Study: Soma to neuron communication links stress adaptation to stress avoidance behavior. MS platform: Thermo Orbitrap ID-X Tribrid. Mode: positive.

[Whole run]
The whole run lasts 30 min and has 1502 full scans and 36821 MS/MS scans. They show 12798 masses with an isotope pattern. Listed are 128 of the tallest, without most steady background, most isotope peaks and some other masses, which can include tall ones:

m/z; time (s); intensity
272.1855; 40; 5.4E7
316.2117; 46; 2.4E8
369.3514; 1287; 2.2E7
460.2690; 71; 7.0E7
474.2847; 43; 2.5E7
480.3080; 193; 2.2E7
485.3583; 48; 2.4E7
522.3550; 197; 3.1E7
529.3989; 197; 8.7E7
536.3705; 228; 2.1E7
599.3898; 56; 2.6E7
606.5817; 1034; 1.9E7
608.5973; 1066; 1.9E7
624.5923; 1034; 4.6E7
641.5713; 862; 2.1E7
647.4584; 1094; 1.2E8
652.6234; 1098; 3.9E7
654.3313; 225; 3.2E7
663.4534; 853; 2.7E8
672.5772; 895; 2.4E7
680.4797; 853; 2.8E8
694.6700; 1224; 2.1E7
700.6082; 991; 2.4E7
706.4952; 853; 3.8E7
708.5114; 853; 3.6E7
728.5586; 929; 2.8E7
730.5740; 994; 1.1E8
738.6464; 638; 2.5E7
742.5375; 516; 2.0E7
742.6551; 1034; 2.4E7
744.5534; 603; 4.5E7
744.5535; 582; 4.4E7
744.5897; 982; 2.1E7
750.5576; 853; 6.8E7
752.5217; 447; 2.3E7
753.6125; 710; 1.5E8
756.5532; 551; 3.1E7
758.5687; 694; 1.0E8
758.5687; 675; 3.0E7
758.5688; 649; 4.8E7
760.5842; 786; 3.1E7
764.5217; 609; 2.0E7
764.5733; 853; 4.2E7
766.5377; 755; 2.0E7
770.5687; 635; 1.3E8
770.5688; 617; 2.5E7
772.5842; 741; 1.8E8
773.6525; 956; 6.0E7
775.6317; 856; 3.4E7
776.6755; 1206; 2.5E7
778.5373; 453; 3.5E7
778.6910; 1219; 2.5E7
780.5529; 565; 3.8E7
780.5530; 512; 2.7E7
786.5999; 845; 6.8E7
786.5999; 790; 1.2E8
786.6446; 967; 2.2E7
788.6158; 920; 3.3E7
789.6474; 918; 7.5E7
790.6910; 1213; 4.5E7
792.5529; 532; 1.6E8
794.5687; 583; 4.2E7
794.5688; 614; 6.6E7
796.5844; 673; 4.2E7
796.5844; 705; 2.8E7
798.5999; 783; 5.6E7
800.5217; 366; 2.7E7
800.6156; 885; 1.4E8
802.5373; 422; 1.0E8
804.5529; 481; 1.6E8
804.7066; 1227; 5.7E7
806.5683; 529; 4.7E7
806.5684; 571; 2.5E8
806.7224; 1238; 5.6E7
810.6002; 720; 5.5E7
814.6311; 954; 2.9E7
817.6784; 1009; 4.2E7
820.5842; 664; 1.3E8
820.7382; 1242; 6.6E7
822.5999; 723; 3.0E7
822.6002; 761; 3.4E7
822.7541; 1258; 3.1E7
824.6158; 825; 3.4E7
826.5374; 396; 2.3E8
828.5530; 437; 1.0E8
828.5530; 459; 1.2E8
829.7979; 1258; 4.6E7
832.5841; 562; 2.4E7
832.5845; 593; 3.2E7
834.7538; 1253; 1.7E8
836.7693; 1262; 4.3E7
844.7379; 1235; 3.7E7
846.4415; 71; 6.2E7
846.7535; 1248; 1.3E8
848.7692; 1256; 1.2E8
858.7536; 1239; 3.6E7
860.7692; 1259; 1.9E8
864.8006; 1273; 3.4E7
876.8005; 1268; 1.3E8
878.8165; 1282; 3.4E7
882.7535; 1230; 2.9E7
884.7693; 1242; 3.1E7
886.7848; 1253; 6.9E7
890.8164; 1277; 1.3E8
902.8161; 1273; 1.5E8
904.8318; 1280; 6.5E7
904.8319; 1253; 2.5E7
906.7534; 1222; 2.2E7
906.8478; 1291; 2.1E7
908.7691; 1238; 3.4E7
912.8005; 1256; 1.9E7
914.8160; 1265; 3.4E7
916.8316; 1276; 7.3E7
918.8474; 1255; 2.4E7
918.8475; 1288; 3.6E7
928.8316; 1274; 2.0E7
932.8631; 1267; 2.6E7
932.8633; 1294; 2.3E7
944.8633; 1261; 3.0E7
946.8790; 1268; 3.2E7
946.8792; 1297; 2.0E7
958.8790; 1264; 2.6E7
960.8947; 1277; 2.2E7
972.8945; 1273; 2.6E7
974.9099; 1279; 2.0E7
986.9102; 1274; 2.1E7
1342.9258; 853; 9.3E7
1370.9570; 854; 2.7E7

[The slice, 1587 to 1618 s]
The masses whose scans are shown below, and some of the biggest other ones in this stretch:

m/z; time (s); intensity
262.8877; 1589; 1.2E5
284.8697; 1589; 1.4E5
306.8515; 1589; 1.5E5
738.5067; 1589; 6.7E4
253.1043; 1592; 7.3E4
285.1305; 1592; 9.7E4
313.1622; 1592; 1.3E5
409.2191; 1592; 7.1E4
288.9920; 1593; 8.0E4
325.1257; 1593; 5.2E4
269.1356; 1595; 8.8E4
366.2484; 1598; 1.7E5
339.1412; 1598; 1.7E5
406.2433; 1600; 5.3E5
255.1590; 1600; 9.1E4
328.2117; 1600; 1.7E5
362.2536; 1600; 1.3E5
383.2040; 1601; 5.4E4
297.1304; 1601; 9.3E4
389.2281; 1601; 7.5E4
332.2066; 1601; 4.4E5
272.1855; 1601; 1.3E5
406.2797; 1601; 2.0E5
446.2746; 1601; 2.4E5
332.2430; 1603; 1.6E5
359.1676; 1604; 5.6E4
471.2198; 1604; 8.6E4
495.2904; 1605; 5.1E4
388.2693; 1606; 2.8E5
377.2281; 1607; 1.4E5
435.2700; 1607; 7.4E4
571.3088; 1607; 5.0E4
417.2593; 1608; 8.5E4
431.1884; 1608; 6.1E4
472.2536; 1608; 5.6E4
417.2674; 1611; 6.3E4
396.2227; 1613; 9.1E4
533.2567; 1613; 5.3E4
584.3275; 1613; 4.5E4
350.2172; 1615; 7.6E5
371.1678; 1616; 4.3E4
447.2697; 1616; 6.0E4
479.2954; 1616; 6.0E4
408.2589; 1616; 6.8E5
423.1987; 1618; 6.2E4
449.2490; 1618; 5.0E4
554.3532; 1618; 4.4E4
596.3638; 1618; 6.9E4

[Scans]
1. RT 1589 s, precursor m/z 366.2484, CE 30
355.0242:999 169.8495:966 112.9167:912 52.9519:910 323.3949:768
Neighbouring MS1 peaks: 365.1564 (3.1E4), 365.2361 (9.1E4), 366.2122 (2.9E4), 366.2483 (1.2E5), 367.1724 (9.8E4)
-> Best ion formula, uncertain: C17H36NO7+. Another ion of the same compound would help confirm this. Much of the strong signal is not assigned to this ion.

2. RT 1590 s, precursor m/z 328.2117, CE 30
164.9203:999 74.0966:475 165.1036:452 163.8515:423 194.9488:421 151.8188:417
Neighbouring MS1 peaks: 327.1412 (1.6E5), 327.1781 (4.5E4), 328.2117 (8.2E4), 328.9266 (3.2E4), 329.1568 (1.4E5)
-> Best ion formula, uncertain: C17H30NO5+. This scan alone may not settle the call. Much of the strong signal is not assigned to this ion. The spectrum may be mixed.

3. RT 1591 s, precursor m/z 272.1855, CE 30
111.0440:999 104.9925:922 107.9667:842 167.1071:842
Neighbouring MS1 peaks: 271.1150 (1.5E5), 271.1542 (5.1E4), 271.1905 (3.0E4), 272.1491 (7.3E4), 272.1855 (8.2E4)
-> Best ion formula, uncertain: C14H26NO4+. This scan alone may not settle the call. The spectrum may be mixed.
Peak formulas, by exact mass: m/z 111.0440 C6H7O2+; m/z 167.1071 C10H15O2+

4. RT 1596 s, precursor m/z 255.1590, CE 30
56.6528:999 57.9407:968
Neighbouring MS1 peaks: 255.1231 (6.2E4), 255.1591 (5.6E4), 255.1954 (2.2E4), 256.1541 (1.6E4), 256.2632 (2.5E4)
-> Best ion formula, uncertain: C14H23O4+. This scan alone may not settle the call. Much of the strong signal is not assigned to this ion. The spectrum may be mixed.

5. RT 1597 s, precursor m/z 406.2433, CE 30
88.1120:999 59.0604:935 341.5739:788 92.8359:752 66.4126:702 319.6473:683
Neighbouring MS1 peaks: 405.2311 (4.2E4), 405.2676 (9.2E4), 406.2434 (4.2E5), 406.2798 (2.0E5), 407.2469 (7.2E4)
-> Best ion formula, uncertain: C19H36NO8+. This scan alone may not settle the call. Much of the strong signal is not assigned to this ion.

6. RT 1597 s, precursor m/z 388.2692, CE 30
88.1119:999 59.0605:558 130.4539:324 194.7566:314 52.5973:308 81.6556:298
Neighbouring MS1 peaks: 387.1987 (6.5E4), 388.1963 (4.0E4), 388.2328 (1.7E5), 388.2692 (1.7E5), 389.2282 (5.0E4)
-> Best ion formula, uncertain: C20H38NO6+. This scan alone may not settle the call. Much of the strong signal is not assigned to this ion. The spectrum may be mixed.

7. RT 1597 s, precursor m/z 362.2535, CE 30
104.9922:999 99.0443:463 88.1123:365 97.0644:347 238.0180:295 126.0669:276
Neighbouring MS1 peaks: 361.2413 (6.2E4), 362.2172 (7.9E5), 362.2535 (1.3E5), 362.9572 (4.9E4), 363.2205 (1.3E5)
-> Best ion formula, uncertain: C18H36NO6+. This scan alone may not settle the call. The spectrum may be mixed.
Peak formulas, by exact mass: m/z 88.1123 C5H14N+; m/z 97.0644 C6H9O+; m/z 99.0443 C5H7O2+

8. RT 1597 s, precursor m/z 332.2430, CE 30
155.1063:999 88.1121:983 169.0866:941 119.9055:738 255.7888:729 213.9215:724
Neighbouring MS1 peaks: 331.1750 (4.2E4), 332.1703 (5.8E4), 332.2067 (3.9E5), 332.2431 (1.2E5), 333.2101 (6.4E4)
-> Best ion formula, uncertain: C17H34NO5+. This scan alone may not settle the call. The spectrum may be mixed.

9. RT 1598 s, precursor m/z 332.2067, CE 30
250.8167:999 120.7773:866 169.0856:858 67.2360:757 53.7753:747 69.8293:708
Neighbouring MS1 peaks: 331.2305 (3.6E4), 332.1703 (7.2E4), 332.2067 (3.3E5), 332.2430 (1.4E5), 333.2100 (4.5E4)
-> Best ion formula, uncertain: C16H30NO6+. This scan alone may not settle the call. Much of the strong signal is not assigned to this ion.

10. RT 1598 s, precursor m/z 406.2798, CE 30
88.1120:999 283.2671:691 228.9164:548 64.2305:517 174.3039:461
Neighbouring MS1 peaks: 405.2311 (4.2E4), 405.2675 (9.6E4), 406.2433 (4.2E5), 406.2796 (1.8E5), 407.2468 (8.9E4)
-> Best ion formula, uncertain: C20H40NO7+. This scan alone may not settle the call. Much of the strong signal is not assigned to this ion. The spectrum may be mixed.

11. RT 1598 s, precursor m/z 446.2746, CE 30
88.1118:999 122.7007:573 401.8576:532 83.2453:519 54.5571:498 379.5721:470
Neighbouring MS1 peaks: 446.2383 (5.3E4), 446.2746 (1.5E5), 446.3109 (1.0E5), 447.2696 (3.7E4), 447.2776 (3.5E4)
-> Best ion formula, uncertain: C22H40NO8+. Another ion of the same compound would help confirm this. Much of the strong signal is not assigned to this ion. The spectrum may be mixed.

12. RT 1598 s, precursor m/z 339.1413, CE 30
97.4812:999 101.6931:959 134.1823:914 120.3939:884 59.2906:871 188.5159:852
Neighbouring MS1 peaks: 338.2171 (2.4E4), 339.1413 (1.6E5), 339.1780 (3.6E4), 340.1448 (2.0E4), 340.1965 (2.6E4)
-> Best ion formula, uncertain: C15H24NaO7+. This scan alone may not settle the call. Much of the strong signal is not assigned to this ion.

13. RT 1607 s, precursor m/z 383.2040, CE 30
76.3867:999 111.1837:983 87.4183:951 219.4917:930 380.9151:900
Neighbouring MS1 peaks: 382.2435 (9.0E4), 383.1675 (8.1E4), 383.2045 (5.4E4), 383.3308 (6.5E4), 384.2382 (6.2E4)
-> The ion is C18H32NaO7+. Another ion of the same compound would help confirm this. Much of the strong signal is not assigned to this ion. The spectrum may be mixed.

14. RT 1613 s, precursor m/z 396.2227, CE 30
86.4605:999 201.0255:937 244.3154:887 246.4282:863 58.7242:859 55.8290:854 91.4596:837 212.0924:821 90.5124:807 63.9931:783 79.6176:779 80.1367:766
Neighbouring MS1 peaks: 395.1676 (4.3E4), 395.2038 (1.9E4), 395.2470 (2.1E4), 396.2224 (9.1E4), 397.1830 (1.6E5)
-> Best ion formula, uncertain: C17H34NO9+. Another ion of the same compound would help confirm this. Much of the strong signal is not assigned to this ion.

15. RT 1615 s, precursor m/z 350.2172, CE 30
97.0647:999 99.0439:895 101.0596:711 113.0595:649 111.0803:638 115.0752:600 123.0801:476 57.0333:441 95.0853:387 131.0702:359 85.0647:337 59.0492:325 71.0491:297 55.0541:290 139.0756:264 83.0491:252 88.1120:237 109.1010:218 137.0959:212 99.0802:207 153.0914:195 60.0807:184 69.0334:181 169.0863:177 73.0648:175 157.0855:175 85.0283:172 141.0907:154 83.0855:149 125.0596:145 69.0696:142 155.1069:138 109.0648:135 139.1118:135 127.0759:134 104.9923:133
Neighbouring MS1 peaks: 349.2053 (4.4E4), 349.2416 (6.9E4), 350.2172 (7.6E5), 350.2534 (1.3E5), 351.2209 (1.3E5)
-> The ion is C16H32NO7+.
Peak formulas, by exact mass: m/z 55.0541 C4H7+; m/z 57.0333 C3H5O+; m/z 59.0492 C3H7O+; m/z 69.0334 C4H5O+; m/z 69.0696 C5H9+; m/z 71.0491 C4H7O+; m/z 73.0648 C4H9O+; m/z 83.0491 C5H7O+; m/z 83.0855 C6H11+; m/z 85.0283 C4H5O2+; m/z 85.0647 C5H9O+; m/z 95.0853 C7H11+; m/z 97.0647 C6H9O+; m/z 99.0439 C5H7O2+; m/z 99.0802 C6H11O+; m/z 101.0596 C5H9O2+; m/z 109.0648 C7H9O+; m/z 109.1010 C8H13+; m/z 111.0803 C7H11O+; m/z 113.0595 C6H9O2+; m/z 115.0752 C6H11O2+; m/z 123.0801 C8H11O+; m/z 125.0596 C7H9O2+; m/z 127.0759 C7H11O2+; m/z 131.0702 C6H11O3+; m/z 137.0959 C9H13O+; m/z 139.0756 C8H11O2+; m/z 139.1118 C9H15O+; m/z 141.0907 C8H13O2+; m/z 153.0914 C9H13O2+; m/z 155.1069 C9H15O2+; m/z 157.0855 C8H13O3+; m/z 169.0863 C9H13O3+

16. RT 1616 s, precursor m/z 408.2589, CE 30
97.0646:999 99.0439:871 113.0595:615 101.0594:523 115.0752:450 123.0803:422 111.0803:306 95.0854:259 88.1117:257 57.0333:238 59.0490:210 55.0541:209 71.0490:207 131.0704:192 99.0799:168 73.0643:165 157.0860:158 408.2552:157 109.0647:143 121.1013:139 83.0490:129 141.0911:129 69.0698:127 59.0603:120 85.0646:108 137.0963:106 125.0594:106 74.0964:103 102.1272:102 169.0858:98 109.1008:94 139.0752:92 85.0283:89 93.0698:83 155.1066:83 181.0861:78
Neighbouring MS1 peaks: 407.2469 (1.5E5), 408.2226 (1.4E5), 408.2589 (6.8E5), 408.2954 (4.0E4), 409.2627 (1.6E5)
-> The ion is C19H38NO8+.
Peak formulas, by exact mass: m/z 55.0541 C4H7+; m/z 57.0333 C3H5O+; m/z 59.0490 C3H7O+; m/z 69.0698 C5H9+; m/z 71.0490 C4H7O+; m/z 73.0643 C4H9O+; m/z 83.0490 C5H7O+; m/z 85.0283 C4H5O2+; m/z 85.0646 C5H9O+; m/z 93.0698 C7H9+; m/z 95.0854 C7H11+; m/z 97.0646 C6H9O+; m/z 99.0439 C5H7O2+; m/z 99.0799 C6H11O+; m/z 101.0594 C5H9O2+; m/z 109.0647 C7H9O+; m/z 109.1008 C8H13+; m/z 111.0803 C7H11O+; m/z 113.0595 C6H9O2+; m/z 115.0752 C6H11O2+; m/z 121.1013 C9H13+; m/z 123.0803 C8H11O+; m/z 125.0594 C7H9O2+; m/z 131.0704 C6H11O3+; m/z 137.0963 C9H13O+; m/z 139.0752 C8H11O2+; m/z 141.0911 C8H13O2+; m/z 155.1066 C9H15O2+; m/z 157.0860 C8H13O3+; m/z 169.0858 C9H13O3+; m/z 181.0861 C10H13O3+; m/z 408.2552 precursor

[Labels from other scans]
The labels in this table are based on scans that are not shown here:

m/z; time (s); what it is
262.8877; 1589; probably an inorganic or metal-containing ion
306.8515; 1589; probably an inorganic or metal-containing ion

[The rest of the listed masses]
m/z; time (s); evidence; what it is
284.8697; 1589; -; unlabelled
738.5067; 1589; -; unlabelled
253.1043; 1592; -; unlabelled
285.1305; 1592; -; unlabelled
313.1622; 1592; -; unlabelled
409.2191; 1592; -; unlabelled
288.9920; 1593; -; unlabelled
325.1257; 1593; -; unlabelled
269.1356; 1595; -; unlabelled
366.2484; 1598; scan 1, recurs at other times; tentatively C17H36NO7+ (the spectrum may be mixed) (perhaps background, or a peak's tail)
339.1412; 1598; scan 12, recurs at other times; tentatively C15H24NaO7+ (the spectrum may be mixed) (perhaps background, or a peak's tail)
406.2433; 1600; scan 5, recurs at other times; tentatively C19H36NO8+ (the spectrum may be mixed) (perhaps background, or a peak's tail)
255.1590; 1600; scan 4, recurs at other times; tentatively C14H23O4+ (the spectrum may be mixed) (perhaps background, or a peak's tail)
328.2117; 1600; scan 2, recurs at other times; tentatively C17H30NO5+ (the spectrum may be mixed) (perhaps background, or a peak's tail)
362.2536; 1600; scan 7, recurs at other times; tentatively C18H36NO6+ (the spectrum may be mixed) (perhaps background, or a peak's tail)
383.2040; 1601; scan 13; probably C18H32NaO7+ (the spectrum may be mixed)
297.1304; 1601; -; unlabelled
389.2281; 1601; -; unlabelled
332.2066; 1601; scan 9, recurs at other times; tentatively C16H30NO6+ (the spectrum may be mixed) (perhaps background, or a peak's tail)
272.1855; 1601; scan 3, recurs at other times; tentatively C14H26NO4+ (the spectrum may be mixed) (perhaps background, or a peak's tail)
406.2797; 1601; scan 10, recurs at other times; tentatively C20H40NO7+ (the spectrum may be mixed) (perhaps background, or a peak's tail)
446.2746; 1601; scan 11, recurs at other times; tentatively C22H40NO8+ (the spectrum may be mixed) (perhaps background, or a peak's tail)
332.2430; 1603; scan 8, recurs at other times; tentatively C17H34NO5+ (the spectrum may be mixed) (perhaps background, or a peak's tail)
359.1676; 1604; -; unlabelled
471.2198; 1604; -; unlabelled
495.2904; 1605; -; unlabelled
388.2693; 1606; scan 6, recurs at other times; tentatively C20H38NO6+ (the spectrum may be mixed) (perhaps background, or a peak's tail)
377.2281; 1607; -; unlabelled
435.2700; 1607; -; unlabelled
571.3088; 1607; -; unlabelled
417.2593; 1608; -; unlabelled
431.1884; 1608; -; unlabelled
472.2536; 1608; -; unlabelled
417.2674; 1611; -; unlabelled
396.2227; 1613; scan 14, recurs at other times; tentatively C17H34NO9+ (the spectrum may be mixed) (perhaps background, or a peak's tail)
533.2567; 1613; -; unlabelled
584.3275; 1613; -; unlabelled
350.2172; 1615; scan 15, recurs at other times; C16H32NO7+ (perhaps background, or a peak's tail)
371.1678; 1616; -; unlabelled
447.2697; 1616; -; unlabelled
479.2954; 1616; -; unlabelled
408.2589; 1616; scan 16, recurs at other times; C19H38NO8+ (perhaps background, or a peak's tail)
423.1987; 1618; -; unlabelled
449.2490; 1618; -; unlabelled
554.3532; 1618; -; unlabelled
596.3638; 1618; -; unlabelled